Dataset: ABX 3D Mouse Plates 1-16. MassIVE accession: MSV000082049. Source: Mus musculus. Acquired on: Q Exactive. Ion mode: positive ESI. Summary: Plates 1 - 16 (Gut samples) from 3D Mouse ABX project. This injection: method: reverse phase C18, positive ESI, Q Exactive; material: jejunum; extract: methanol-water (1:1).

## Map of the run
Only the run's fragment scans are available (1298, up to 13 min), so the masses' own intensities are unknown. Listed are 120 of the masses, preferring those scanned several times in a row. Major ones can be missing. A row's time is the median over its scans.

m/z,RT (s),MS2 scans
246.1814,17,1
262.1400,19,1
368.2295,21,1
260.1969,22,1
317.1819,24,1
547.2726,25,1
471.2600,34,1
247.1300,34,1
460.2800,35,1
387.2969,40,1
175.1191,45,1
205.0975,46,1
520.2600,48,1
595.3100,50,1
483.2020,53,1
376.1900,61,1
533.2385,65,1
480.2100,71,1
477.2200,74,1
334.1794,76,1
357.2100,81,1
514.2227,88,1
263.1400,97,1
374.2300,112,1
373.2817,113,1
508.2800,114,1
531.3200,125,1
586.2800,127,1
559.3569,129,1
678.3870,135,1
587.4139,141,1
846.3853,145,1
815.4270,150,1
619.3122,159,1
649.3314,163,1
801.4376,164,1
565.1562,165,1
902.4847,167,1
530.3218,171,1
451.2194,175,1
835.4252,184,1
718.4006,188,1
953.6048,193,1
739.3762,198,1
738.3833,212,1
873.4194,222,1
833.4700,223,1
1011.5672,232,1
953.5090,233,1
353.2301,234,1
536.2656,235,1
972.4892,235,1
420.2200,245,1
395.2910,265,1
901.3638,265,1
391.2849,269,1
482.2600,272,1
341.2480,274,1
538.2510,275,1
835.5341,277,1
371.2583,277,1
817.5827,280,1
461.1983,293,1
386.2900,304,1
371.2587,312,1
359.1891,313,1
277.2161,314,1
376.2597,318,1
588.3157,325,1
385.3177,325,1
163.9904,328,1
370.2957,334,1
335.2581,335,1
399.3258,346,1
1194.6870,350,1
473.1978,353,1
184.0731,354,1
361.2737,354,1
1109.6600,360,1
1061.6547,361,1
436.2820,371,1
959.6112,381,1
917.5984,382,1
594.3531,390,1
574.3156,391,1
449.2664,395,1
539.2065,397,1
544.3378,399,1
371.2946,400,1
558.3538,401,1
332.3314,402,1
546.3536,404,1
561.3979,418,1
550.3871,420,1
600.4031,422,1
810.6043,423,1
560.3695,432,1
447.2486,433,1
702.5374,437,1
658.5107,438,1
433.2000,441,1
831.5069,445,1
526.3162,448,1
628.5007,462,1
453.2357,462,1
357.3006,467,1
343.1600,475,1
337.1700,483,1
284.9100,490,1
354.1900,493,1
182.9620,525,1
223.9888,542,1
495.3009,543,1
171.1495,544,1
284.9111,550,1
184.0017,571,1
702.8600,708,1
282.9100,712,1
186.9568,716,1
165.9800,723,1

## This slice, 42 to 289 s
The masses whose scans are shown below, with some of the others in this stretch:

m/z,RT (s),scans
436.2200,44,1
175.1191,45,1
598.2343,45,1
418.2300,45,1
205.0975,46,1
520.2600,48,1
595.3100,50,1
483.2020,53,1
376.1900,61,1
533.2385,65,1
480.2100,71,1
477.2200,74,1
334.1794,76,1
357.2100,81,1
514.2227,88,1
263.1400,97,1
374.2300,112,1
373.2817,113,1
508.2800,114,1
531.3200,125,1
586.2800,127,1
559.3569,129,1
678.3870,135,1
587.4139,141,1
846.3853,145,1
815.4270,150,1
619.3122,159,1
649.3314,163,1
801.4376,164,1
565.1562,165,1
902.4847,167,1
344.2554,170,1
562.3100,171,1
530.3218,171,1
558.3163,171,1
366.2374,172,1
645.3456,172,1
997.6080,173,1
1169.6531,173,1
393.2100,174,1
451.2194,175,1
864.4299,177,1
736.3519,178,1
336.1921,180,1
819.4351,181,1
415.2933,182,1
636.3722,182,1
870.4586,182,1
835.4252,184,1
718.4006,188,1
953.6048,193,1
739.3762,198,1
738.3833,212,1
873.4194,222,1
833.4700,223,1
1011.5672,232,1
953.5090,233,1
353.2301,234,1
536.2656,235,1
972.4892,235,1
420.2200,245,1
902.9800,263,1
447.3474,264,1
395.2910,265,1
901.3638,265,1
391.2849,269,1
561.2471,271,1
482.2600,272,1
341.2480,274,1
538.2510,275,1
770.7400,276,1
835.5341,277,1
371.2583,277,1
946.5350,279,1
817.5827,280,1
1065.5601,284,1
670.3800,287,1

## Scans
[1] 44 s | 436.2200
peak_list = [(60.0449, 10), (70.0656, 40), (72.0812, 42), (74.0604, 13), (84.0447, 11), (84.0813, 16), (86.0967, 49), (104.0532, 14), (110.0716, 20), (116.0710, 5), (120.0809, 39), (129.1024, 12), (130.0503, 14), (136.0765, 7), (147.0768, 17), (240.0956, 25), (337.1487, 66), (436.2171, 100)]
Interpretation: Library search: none. Formula: undetermined. Small ions: 147.0768 C5H11N2O3+, 136.0765 C8H10NO+, 130.0503 C5H8NO3+, 120.0809 C8H10N+, 116.0710 C5H10NO2+, 110.0716 C5H8N3+, 86.0967 C5H12N+, 84.0813 C5H10N+, 84.0447 C4H6NO+, 74.0604 C3H8NO+, 72.0812 C4H10N+, 70.0656 C4H8N+, 60.0449 C2H6NO+. Possible markers: 120.0809 (phenylalanine immonium), 110.0716 (histidine immonium), 86.0967 (leucine or isoleucine immonium).

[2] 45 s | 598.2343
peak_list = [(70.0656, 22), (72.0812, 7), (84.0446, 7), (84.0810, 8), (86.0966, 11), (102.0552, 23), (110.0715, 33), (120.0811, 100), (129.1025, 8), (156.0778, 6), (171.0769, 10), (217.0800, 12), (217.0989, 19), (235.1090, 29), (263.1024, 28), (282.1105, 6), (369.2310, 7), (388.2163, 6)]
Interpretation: Ion formula probably C25H36N5O12+. A better scan would help confirm this. Confidence 0.69.
Possible structures for C25H35N5O12 [M+H]+ (probability): CC(O)C(NC(=O)C(CO)NC(=O)C(CCC(=O)O)NC(=O)C(CC(=O)O)NC(=O)C(N)Cc1ccccc1)C(=O)O (in silico): 0.13; none of these: 0.87
Peaks: m/z 70.0656 C4H8N+; m/z 72.0812 C4H10N+; m/z 84.0446 C4H6NO+; m/z 84.0810 C5H10N+; m/z 86.0966 C5H12N+; m/z 102.0552 C4H8NO2+; m/z 110.0715 C5H8N3+; m/z 120.0811 C8H10N+; m/z 156.0778 C6H10N3O2+; m/z 171.0769 C7H11N2O3+; m/z 217.0800 C6H11N5O4+•; m/z 235.1090 C12H15N2O3+; m/z 263.1024 C13H15N2O4+

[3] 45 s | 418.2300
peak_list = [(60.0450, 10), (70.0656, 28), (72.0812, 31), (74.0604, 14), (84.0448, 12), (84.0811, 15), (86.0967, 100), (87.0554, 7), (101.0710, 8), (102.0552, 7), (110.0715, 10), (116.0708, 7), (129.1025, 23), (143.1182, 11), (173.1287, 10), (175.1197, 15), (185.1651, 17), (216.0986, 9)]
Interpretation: Ion formula probably C17H32N5O7+. This ion alone may not settle the call. Confidence 0.77.
Peaks: m/z 60.0450 C2H6NO+; m/z 70.0656 C4H8N+; m/z 72.0812 C4H10N+; m/z 74.0604 C3H8NO+; m/z 84.0448 C4H6NO+; m/z 84.0811 C5H10N+; m/z 86.0967 C5H12N+; m/z 87.0554 C3H7N2O+; m/z 101.0710 C4H9N2O+; m/z 102.0552 C4H8NO2+; m/z 110.0715 C5H8N3+; m/z 116.0708 C5H10NO2+; m/z 143.1182 C7H15N2O+; m/z 173.1287 C8H17N2O2+; m/z 175.1197 C6H15N4O2+; m/z 185.1651 C10H21N2O+; m/z 216.0986 C8H14N3O4+

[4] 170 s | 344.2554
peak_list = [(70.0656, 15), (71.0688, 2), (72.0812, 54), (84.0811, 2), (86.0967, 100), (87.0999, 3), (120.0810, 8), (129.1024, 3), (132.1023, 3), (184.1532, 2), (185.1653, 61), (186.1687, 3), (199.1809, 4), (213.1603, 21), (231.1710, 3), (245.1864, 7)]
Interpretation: Ion C17H34N3O4+, likely [M+H]+ of C17H33N3O4; structure open. Confidence 0.99. Likely class: Polypeptides.
Possible structures for C17H33N3O4 [M+H]+ (probability): Val-Ile-Ile, CCC(C)C(NC(=O)C(NC(=O)C(N)C(C)C)C(C)CC)C(=O)O: 0.06; Val-Ile-Leu, CCC(C)C(NC(=O)C(N)C(C)C)C(=O)NC(CC(C)C)C(=O)O: 0.04; Val-Leu-Ile, CCC(C)C(NC(=O)C(CC(C)C)NC(=O)C(N)C(C)C)C(=O)O: 0.03; none of these: 0.87
Peaks: m/z 70.0656 C4H8N+; m/z 72.0812 C4H10N+; m/z 86.0967 C5H12N+; m/z 120.0810 C8H10N+; m/z 185.1653 C10H21N2O+; m/z 199.1809 C11H23N2O+; m/z 213.1603 C11H21N2O2+; m/z 245.1864 C12H25N2O3+ loss of C5H9NO

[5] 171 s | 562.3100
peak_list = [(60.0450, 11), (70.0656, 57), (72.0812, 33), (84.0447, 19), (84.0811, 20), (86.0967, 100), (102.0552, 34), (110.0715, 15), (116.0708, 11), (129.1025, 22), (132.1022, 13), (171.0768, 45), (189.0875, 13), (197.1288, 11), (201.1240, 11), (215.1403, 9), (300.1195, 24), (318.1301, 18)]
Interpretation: Ion formula probably C24H44N5O10+. Confidence 0.67.
Peaks: m/z 60.0450 C2H6NO+; m/z 70.0656 C4H8N+; m/z 72.0812 C4H10N+; m/z 84.0447 C4H6NO+; m/z 84.0811 C5H10N+; m/z 86.0967 C5H12N+; m/z 102.0552 C4H8NO2+; m/z 110.0715 C5H8N3+; m/z 116.0708 C5H10NO2+; m/z 132.1022 C6H14NO2+; m/z 171.0768 C7H11N2O3+; m/z 189.0875 C7H13N2O4+; m/z 197.1288 C10H17N2O2+; m/z 201.1240 C9H17N2O3+; m/z 215.1403 C10H19N2O3+; m/z 300.1195 C12H18N3O6+; m/z 318.1301 C12H20N3O7+

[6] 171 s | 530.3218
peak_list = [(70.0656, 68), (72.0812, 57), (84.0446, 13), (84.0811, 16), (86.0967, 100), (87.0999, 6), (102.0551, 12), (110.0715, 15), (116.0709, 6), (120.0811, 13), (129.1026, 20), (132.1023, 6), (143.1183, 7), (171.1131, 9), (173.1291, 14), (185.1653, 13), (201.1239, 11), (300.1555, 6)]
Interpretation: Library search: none. Formula: undetermined. Small ions: 173.1291 C8H17N2O2+, 171.1131 C8H15N2O2+, 143.1183 C7H15N2O+, 132.1023 C6H14NO2+, 120.0811 C8H10N+, 116.0709 C5H10NO2+, 110.0715 C5H8N3+, 102.0551 C4H8NO2+, 86.0967 C5H12N+, 84.0811 C5H10N+, 84.0446 C4H6NO+, 72.0812 C4H10N+, 70.0656 C4H8N+. Possible markers: 110.0715 (histidine immonium), 86.0967 (leucine or isoleucine immonium), 84.0811 (lysine or pipecolate immonium).

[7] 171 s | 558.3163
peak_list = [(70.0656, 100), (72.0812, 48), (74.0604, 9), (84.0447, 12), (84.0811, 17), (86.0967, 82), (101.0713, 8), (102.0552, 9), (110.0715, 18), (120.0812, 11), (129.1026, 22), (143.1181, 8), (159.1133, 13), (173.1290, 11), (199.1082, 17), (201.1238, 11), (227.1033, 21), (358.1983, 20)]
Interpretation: Ion formula probably C25H44N5O9+. A better scan would help confirm this. Confidence 0.68.
Peaks: m/z 70.0656 C4H8N+; m/z 72.0812 C4H10N+; m/z 74.0604 C3H8NO+; m/z 84.0447 C4H6NO+; m/z 84.0811 C5H10N+; m/z 86.0967 C5H12N+; m/z 101.0713 C4H9N2O+; m/z 102.0552 C4H8NO2+; m/z 110.0715 C5H8N3+; m/z 120.0812 C8H10N+; m/z 143.1181 C7H15N2O+; m/z 159.1133 C7H15N2O2+; m/z 173.1290 C8H17N2O2+; m/z 199.1082 C9H15N2O3+; m/z 201.1238 C9H17N2O3+; m/z 227.1033 C10H15N2O4+; m/z 358.1983 C16H28N3O6+

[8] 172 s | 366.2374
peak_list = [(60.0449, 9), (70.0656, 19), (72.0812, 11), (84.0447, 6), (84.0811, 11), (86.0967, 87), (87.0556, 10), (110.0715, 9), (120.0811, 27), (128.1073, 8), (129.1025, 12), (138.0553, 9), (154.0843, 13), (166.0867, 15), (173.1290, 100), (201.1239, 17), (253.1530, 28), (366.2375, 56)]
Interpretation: Elutes with scan 4, and the two masses fit one molecule, C17H33N3O4, as [M+H]+ there and [M+Na]+ here. That would make the ion C17H33N3NaO4+.
Peaks: m/z 60.0449 C2H6NO+; m/z 70.0656 C4H8N+; m/z 72.0812 C4H10N+; m/z 84.0447 C4H6NO+; m/z 84.0811 C5H10N+; m/z 86.0967 C5H12N+; m/z 87.0556 C3H7N2O+; m/z 110.0715 C5H8N3+; m/z 120.0811 C8H10N+; m/z 128.1073 C7H14NO+; m/z 138.0553 C7H8NO2+; m/z 154.0843 C6H13NNaO2+; m/z 166.0867 C9H12NO2+; m/z 173.1290 C8H17N2O2+; m/z 201.1239 C9H17N2O3+; m/z 253.1530 C11H22N2NaO3+; m/z 366.2375 C17H33N3NaO4+ (precursor)

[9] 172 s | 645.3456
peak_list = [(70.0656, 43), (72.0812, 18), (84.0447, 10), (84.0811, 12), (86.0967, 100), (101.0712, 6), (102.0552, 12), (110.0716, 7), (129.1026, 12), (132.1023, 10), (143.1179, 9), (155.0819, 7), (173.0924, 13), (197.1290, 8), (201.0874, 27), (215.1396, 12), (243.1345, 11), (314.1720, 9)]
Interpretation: Ion formula probably C28H49N6O11+. Confidence 0.73.
Peaks: m/z 70.0656 C4H8N+; m/z 72.0812 C4H10N+; m/z 84.0447 C4H6NO+; m/z 84.0811 C5H10N+; m/z 86.0967 C5H12N+; m/z 101.0712 C4H9N2O+; m/z 102.0552 C4H8NO2+; m/z 110.0716 C5H8N3+; m/z 132.1023 C6H14NO2+; m/z 143.1179 C7H15N2O+; m/z 155.0819 C7H11N2O2+; m/z 173.0924 C7H13N2O3+; m/z 197.1290 C10H17N2O2+; m/z 201.0874 C8H13N2O4+; m/z 215.1396 C10H19N2O3+; m/z 243.1345 C11H19N2O4+; m/z 314.1720 C14H24N3O5+

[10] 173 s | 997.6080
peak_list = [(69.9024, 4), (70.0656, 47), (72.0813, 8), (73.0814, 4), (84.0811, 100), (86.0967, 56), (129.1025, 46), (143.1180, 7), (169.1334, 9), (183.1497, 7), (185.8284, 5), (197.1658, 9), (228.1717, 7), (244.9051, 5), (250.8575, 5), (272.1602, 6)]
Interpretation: Ion formula probably C45H81N12O13+. Confidence 0.57.
Peaks: m/z 70.0656 C4H8N+; m/z 72.0813 C4H10N+; m/z 84.0811 C5H10N+; m/z 86.0967 C5H12N+; m/z 143.1180 C7H15N2O+; m/z 169.1334 C9H17N2O+; m/z 183.1497 C10H19N2O+; m/z 197.1658 C11H21N2O+; m/z 228.1717 C11H22N3O2+; m/z 272.1602 C12H22N3O4+

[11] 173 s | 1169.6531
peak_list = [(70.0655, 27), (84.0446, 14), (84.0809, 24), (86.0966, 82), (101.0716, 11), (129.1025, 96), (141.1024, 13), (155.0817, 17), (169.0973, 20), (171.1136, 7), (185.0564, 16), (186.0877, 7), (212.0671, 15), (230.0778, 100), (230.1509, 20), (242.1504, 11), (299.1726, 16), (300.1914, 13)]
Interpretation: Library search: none. Formula: undetermined. Small ions: 171.1136 C8H15N2O2+, 169.0973 C8H13N2O2+, 155.0817 C7H11N2O2+, 141.1024 C7H13N2O+, 101.0716 C4H9N2O+, 86.0966 C5H12N+, 84.0809 C5H10N+, 84.0446 C4H6NO+, 70.0655 C4H8N+. Possible markers: 86.0966 (leucine or isoleucine immonium), 84.0809 (lysine or pipecolate immonium), 70.0655 (proline immonium).

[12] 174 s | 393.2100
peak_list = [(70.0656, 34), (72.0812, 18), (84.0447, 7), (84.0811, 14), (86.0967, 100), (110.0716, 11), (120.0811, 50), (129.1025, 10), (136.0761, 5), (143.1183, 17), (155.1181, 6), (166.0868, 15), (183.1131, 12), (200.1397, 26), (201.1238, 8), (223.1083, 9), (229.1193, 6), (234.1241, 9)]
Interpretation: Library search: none. Formula candidates: C14H29N6O7+ 0.30. Small ions: 166.0868 C9H12NO2+, 155.1181 C8H15N2O+, 143.1183 C7H15N2O+, 136.0761 C8H10NO+, 120.0811 C8H10N+, 110.0716 C5H8N3+, 86.0967 C5H12N+, 84.0811 C5H10N+, 84.0447 C4H6NO+, 72.0812 C4H10N+, 70.0656 C4H8N+. Possible markers: 120.0811 (phenylalanine immonium), 86.0967 (leucine or isoleucine immonium), 70.0656 (proline immonium).

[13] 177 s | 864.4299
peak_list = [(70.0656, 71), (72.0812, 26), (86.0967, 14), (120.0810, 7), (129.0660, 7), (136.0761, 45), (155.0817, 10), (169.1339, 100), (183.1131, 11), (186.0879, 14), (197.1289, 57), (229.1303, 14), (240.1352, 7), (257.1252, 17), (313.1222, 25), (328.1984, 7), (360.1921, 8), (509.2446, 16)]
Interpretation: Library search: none. Formula: undetermined. Small ions: 169.1339 C9H17N2O+, 155.0817 C7H11N2O2+, 136.0761 C8H10NO+, 129.0660 C5H9N2O2+, 120.0810 C8H10N+, 86.0967 C5H12N+, 72.0812 C4H10N+, 70.0656 C4H8N+. Possible markers: 136.0761 (tyrosine immonium), 70.0656 (proline immonium).

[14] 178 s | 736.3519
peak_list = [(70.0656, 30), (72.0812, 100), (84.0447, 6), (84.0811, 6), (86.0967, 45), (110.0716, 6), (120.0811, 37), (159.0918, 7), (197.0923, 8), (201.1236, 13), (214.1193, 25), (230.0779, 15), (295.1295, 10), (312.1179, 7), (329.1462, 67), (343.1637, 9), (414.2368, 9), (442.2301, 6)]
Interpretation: Ion C33H50N7O12+, likely [M+H]+ of C33H49N7O12; structure open. Confidence 0.72.
Possible structures for C33H49N7O12 [M+H]+ (probability): CCC(C)C(NC(=O)C(CC(=O)O)NC(=O)C(CC(N)=O)NC(=O)C(N)C(C)C)C(=O)NC(Cc1ccccc1)C(=O)NC(CCC(=O)O)C(=O)O (in silico): 0.10; none of these: 0.90
Peaks: m/z 70.0656 C4H8N+; m/z 72.0812 C4H10N+; m/z 84.0447 C4H6NO+; m/z 84.0811 C5H10N+; m/z 86.0967 C5H12N+; m/z 110.0716 C5H8N3+; m/z 120.0811 C8H10N+; m/z 159.0918 C10H11N2+; m/z 197.0923 C9H13N2O3+; m/z 201.1236 C9H17N2O3+; m/z 214.1193 C9H16N3O3+; m/z 230.0779 C8H12N3O5+; m/z 295.1295 C14H19N2O5+; m/z 329.1462 C13H21N4O6+

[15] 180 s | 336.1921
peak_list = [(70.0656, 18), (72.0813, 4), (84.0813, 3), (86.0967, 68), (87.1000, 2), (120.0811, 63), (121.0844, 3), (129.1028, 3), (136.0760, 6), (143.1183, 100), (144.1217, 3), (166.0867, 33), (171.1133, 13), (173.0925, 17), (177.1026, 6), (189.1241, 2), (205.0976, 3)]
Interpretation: Tentatively Gly-Leu-Phe, CC(C)CC(NC(=O)CN)C(=O)NC(Cc1ccccc1)C(=O)O or a related isomer (C17H25N3O4, [M+H]+). Confidence 0.52.
Possible structures for C17H25N3O4 [M+H]+ (probability): Gly-Leu-Phe, CC(C)CC(NC(=O)CN)C(=O)NC(Cc1ccccc1)C(=O)O: 0.29; Gly-Phe-Leu, CC(C)CC(NC(=O)C(Cc1ccccc1)NC(=O)CN)C(=O)O: 0.05; Gly-Phe-Ile, CCC(C)C(NC(=O)C(Cc1ccccc1)NC(=O)CN)C(=O)O: 0.05; Gly-Ile-Phe, CCC(C)C(NC(=O)CN)C(=O)NC(Cc1ccccc1)C(=O)O: 0.05; none of these: 0.56
Peaks: m/z 70.0656 C4H8N+; m/z 86.0967 C5H12N+; m/z 120.0811 C8H10N+; m/z 136.0760 C8H10NO+; m/z 143.1183 C7H15N2O+; m/z 166.0867 C9H12NO2+; m/z 171.1133 C8H15N2O2+; m/z 173.0925 C7H13N2O3+; m/z 177.1026 C10H13N2O+

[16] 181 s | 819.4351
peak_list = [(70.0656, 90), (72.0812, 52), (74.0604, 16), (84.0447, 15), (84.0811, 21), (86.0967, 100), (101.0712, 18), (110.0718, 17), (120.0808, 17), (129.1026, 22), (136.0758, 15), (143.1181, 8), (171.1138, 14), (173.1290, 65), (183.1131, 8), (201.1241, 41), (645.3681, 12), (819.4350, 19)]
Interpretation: Ion C35H60N10NaO11+, likely [M+Na]+ of C35H60N10O11; structure open. This ion alone may not settle the call. Confidence 0.72.
Peaks: m/z 70.0656 C4H8N+; m/z 72.0812 C4H10N+; m/z 74.0604 C3H8NO+; m/z 84.0447 C4H6NO+; m/z 84.0811 C5H10N+; m/z 86.0967 C5H12N+; m/z 101.0712 C4H9N2O+; m/z 110.0718 C5H8N3+; m/z 120.0808 C8H10N+; m/z 136.0758 C8H10NO+; m/z 143.1181 C7H15N2O+; m/z 173.1290 C8H17N2O2+; m/z 183.1131 C9H15N2O2+; m/z 201.1241 C9H17N2O3+; m/z 819.4350 C35H60N10NaO11+ (precursor)

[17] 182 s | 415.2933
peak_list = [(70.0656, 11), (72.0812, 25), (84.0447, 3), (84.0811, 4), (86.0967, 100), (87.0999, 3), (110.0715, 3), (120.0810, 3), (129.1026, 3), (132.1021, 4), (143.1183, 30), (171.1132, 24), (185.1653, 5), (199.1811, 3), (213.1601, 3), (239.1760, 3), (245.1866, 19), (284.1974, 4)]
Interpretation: Tentatively CC(C)CC(NC(=O)C(CC(C)C)NC(=O)C(NC(=O)C(C)N)C(C)C)C(=O)O or a related isomer (C20H38N4O5, [M+H]+). Confidence 0.51. Likely class: Polypeptides.
Peaks: m/z 70.0656 C4H8N+; m/z 72.0812 C4H10N+; m/z 84.0811 C5H10N+; m/z 86.0967 C5H12N+; m/z 143.1183 C7H15N2O+; m/z 171.1132 C8H15N2O2+; m/z 185.1653 C10H21N2O+; m/z 245.1866 C12H25N2O3+; m/z 284.1974 C14H26N3O3+

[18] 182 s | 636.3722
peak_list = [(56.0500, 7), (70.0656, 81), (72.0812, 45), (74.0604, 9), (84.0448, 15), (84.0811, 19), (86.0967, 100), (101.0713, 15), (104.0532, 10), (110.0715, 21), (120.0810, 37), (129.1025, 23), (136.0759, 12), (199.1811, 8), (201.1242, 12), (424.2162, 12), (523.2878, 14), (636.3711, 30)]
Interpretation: Ion formula probably C28H51N7NaO8+. This ion alone may not settle the call. Confidence 0.64.
Peaks: m/z 56.0500 C3H6N+; m/z 70.0656 C4H8N+; m/z 72.0812 C4H10N+; m/z 74.0604 C3H8NO+; m/z 84.0448 C4H6NO+; m/z 84.0811 C5H10N+; m/z 86.0967 C5H12N+; m/z 101.0713 C4H9N2O+; m/z 110.0715 C5H8N3+; m/z 120.0810 C8H10N+; m/z 136.0759 C8H10NO+; m/z 199.1811 C11H23N2O+; m/z 201.1242 C9H17N2O3+; m/z 636.3711 C28H51N7NaO8+ (precursor)

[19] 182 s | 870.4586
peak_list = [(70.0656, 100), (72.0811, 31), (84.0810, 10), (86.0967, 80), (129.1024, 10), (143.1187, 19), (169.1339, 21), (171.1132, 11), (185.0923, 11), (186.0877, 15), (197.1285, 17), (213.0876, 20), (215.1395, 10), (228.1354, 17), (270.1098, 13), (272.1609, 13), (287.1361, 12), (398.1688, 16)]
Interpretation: Ion formula probably C38H64N9O14+. Confidence 0.58.
Peaks: m/z 70.0656 C4H8N+; m/z 72.0811 C4H10N+; m/z 84.0810 C5H10N+; m/z 86.0967 C5H12N+; m/z 143.1187 C7H15N2O+; m/z 169.1339 C9H17N2O+; m/z 171.1132 C8H15N2O2+; m/z 185.0923 C8H13N2O3+; m/z 186.0877 C7H12N3O3+; m/z 197.1285 C10H17N2O2+; m/z 213.0876 C9H13N2O4+; m/z 215.1395 C10H19N2O3+; m/z 228.1354 C10H18N3O3+; m/z 272.1609 C12H22N3O4+

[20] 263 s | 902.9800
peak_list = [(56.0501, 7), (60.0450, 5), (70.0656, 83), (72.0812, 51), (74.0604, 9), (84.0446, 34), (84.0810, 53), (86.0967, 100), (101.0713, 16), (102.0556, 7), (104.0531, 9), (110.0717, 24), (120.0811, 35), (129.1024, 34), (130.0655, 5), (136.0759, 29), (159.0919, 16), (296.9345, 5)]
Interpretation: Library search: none. Formula: undetermined. Small ions: 159.0919 C10H11N2+, 136.0759 C8H10NO+, 120.0811 C8H10N+, 110.0717 C5H8N3+, 102.0556 C4H8NO2+, 101.0713 C4H9N2O+, 86.0967 C5H12N+, 84.0810 C5H10N+, 84.0446 C4H6NO+, 74.0604 C3H8NO+, 72.0812 C4H10N+, 70.0656 C4H8N+, 56.0501 C3H6N+. Possible markers: 159.0919 (tryptophan immonium), 136.0759 (tyrosine immonium), 120.0811 (phenylalanine immonium).

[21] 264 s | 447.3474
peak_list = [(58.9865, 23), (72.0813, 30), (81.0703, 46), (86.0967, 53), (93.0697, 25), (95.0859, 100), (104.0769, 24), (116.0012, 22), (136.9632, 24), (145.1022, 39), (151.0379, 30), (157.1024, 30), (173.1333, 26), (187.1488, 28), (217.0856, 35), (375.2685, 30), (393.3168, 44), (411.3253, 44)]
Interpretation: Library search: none. Formula: undetermined. Losses from the precursor: 3 H2O to 393.3168. Small ions: 173.1333 C13H17+, 95.0859 C7H11+, 93.0697 C7H9+, 86.0967 C5H12N+, 81.0703 C6H9+, 72.0813 C4H10N+. Possible markers: 86.0967 (leucine or isoleucine immonium).

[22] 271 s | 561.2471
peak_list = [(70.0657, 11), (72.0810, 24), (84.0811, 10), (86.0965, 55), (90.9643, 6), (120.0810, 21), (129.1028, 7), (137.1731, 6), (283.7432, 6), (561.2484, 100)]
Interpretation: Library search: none. Formula: undetermined. Small ions: 120.0810 C8H10N+, 86.0965 C5H12N+, 84.0811 C5H10N+, 72.0810 C4H10N+, 70.0657 C4H8N+. Possible markers: 120.0810 (phenylalanine immonium), 86.0965 (leucine or isoleucine immonium), 84.0811 (lysine or pipecolate immonium).

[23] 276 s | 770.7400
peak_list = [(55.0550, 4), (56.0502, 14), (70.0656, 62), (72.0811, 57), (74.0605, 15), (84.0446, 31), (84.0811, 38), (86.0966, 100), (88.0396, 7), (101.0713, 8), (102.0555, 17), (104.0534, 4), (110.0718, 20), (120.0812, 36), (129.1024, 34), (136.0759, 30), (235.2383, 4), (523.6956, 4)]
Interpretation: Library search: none. Formula: undetermined. Small ions: 136.0759 C8H10NO+, 120.0812 C8H10N+, 110.0718 C5H8N3+, 102.0555 C4H8NO2+, 101.0713 C4H9N2O+, 88.0396 C3H6NO2+, 86.0966 C5H12N+, 84.0811 C5H10N+, 84.0446 C4H6NO+, 74.0605 C3H8NO+, 72.0811 C4H10N+, 70.0656 C4H8N+, 56.0502 C3H6N+. Possible markers: 136.0759 (tyrosine immonium), 120.0812 (phenylalanine immonium), 110.0718 (histidine immonium).

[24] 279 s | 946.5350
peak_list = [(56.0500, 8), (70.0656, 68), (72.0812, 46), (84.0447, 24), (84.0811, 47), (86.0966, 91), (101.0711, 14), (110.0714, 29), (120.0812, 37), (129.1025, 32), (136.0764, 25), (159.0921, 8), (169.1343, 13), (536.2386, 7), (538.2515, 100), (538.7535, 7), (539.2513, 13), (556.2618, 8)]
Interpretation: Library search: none. Formula: undetermined. Small ions: 169.1343 C9H17N2O+, 159.0921 C10H11N2+, 136.0764 C8H10NO+, 120.0812 C8H10N+, 110.0714 C5H8N3+, 101.0711 C4H9N2O+, 86.0966 C5H12N+, 84.0811 C5H10N+, 84.0447 C4H6NO+, 72.0812 C4H10N+, 70.0656 C4H8N+, 56.0500 C3H6N+. Possible markers: 136.0764 (tyrosine immonium), 120.0812 (phenylalanine immonium), 110.0714 (histidine immonium).

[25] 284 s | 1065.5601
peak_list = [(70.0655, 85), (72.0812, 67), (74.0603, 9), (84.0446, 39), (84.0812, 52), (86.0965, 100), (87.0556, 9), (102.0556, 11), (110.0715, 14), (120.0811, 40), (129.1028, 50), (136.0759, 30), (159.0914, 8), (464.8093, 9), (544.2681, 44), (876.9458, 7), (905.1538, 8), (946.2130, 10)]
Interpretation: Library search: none. Formula: undetermined. Small ions: 159.0914 C10H11N2+, 136.0759 C8H10NO+, 120.0811 C8H10N+, 110.0715 C5H8N3+, 102.0556 C4H8NO2+, 87.0556 C3H7N2O+, 86.0965 C5H12N+, 84.0812 C5H10N+, 84.0446 C4H6NO+, 74.0603 C3H8NO+, 72.0812 C4H10N+, 70.0655 C4H8N+. Possible markers: 136.0759 (tyrosine immonium), 120.0811 (phenylalanine immonium), 86.0965 (leucine or isoleucine immonium).

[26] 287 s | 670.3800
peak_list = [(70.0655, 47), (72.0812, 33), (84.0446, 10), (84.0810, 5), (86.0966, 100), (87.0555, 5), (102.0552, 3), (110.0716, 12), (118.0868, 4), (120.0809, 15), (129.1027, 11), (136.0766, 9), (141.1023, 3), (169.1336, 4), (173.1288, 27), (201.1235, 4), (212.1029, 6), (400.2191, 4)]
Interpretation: Ion C34H56NO12+, likely [M+H]+ of C34H55NO12; structure open. A better scan would help confirm this. Confidence 0.84.
Possible structures for C34H55NO12 [M+H]+ (probability): C[N+](C)(C)CC(CC(=O)[O-])OC(=O)CCCCCCCCCCCCCCc1cc(O)cc(OC2OC(C(=O)O)C(O)C(O)C2O)c1 (in silico): 0.18; none of these: 0.82
Peaks: m/z 70.0655 C4H8N+; m/z 72.0812 C4H10N+; m/z 84.0446 C4H6NO+; m/z 84.0810 C5H10N+; m/z 86.0966 C5H12N+; m/z 118.0868 C5H12NO2+; m/z 120.0809 C8H10N+; m/z 136.0766 C8H10NO+; m/z 400.2191 C16H34NO10+

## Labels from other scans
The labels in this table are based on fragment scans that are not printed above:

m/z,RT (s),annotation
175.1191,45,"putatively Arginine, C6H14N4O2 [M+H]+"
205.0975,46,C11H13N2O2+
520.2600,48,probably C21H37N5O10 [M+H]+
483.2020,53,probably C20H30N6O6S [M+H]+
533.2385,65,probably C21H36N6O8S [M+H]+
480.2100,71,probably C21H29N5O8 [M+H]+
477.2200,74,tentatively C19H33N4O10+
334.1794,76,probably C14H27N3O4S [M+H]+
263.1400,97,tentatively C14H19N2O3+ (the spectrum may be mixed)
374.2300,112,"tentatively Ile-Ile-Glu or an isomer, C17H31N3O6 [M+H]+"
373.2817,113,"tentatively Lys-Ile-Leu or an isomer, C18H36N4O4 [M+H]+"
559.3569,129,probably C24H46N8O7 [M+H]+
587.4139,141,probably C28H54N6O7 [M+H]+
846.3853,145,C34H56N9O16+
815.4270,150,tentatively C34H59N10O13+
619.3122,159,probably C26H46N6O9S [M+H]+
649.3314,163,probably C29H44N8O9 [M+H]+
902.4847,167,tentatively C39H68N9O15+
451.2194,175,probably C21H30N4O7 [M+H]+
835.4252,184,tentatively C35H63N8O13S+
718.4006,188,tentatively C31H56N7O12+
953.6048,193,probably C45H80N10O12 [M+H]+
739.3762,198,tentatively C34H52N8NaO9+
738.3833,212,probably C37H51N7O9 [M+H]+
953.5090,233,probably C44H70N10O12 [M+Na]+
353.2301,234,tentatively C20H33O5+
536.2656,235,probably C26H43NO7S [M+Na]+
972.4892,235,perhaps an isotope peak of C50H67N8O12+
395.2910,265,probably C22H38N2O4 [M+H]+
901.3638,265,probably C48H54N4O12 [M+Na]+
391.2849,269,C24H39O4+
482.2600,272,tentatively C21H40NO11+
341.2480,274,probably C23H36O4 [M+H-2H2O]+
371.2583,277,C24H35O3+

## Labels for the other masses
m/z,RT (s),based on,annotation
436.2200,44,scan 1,no label
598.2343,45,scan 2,tentatively C25H36N5O12+
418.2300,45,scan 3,tentatively C17H32N5O7+
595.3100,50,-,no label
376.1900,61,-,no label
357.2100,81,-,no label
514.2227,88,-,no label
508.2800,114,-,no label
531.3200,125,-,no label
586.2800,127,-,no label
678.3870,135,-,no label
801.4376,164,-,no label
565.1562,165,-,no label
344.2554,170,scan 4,probably C17H33N3O4 [M+H]+
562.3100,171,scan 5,tentatively C24H44N5O10+
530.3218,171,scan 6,no label
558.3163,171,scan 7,tentatively C25H44N5O9+
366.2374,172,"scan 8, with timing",probably [M+Na]+ of the molecule that gives 344.2554 (C17H33N3O4)
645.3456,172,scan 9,tentatively C28H49N6O11+
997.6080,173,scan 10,tentatively C45H81N12O13+
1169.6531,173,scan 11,no label
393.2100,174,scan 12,no label
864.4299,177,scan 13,no label
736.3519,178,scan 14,probably C33H49N7O12 [M+H]+
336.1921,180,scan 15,"tentatively Gly-Leu-Phe or an isomer, C17H25N3O4 [M+H]+"
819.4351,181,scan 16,probably C35H60N10O11 [M+Na]+
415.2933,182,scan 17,"tentatively CC(C)CC(NC(=O)C(CC(C)C)NC(=O)C(NC(=O)C(C)N)C(C)C)C(=O)O or an isomer, C20H38N4O5 [M+H]+"
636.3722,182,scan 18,tentatively C28H51N7NaO8+
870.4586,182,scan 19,tentatively C38H64N9O14+
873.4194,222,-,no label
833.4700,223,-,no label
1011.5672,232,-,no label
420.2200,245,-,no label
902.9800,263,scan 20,no label
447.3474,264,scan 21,no label
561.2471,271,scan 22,no label
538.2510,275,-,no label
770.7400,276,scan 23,no label
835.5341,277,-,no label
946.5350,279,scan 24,no label
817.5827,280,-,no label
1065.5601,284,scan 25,no label
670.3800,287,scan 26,probably C34H55NO12 [M+H]+

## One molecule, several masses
- At 170 s, 2 masses probably come from one molecule, C17H33N3O4: 344.2554 [M+H]+ and 366.2374 [M+Na]+.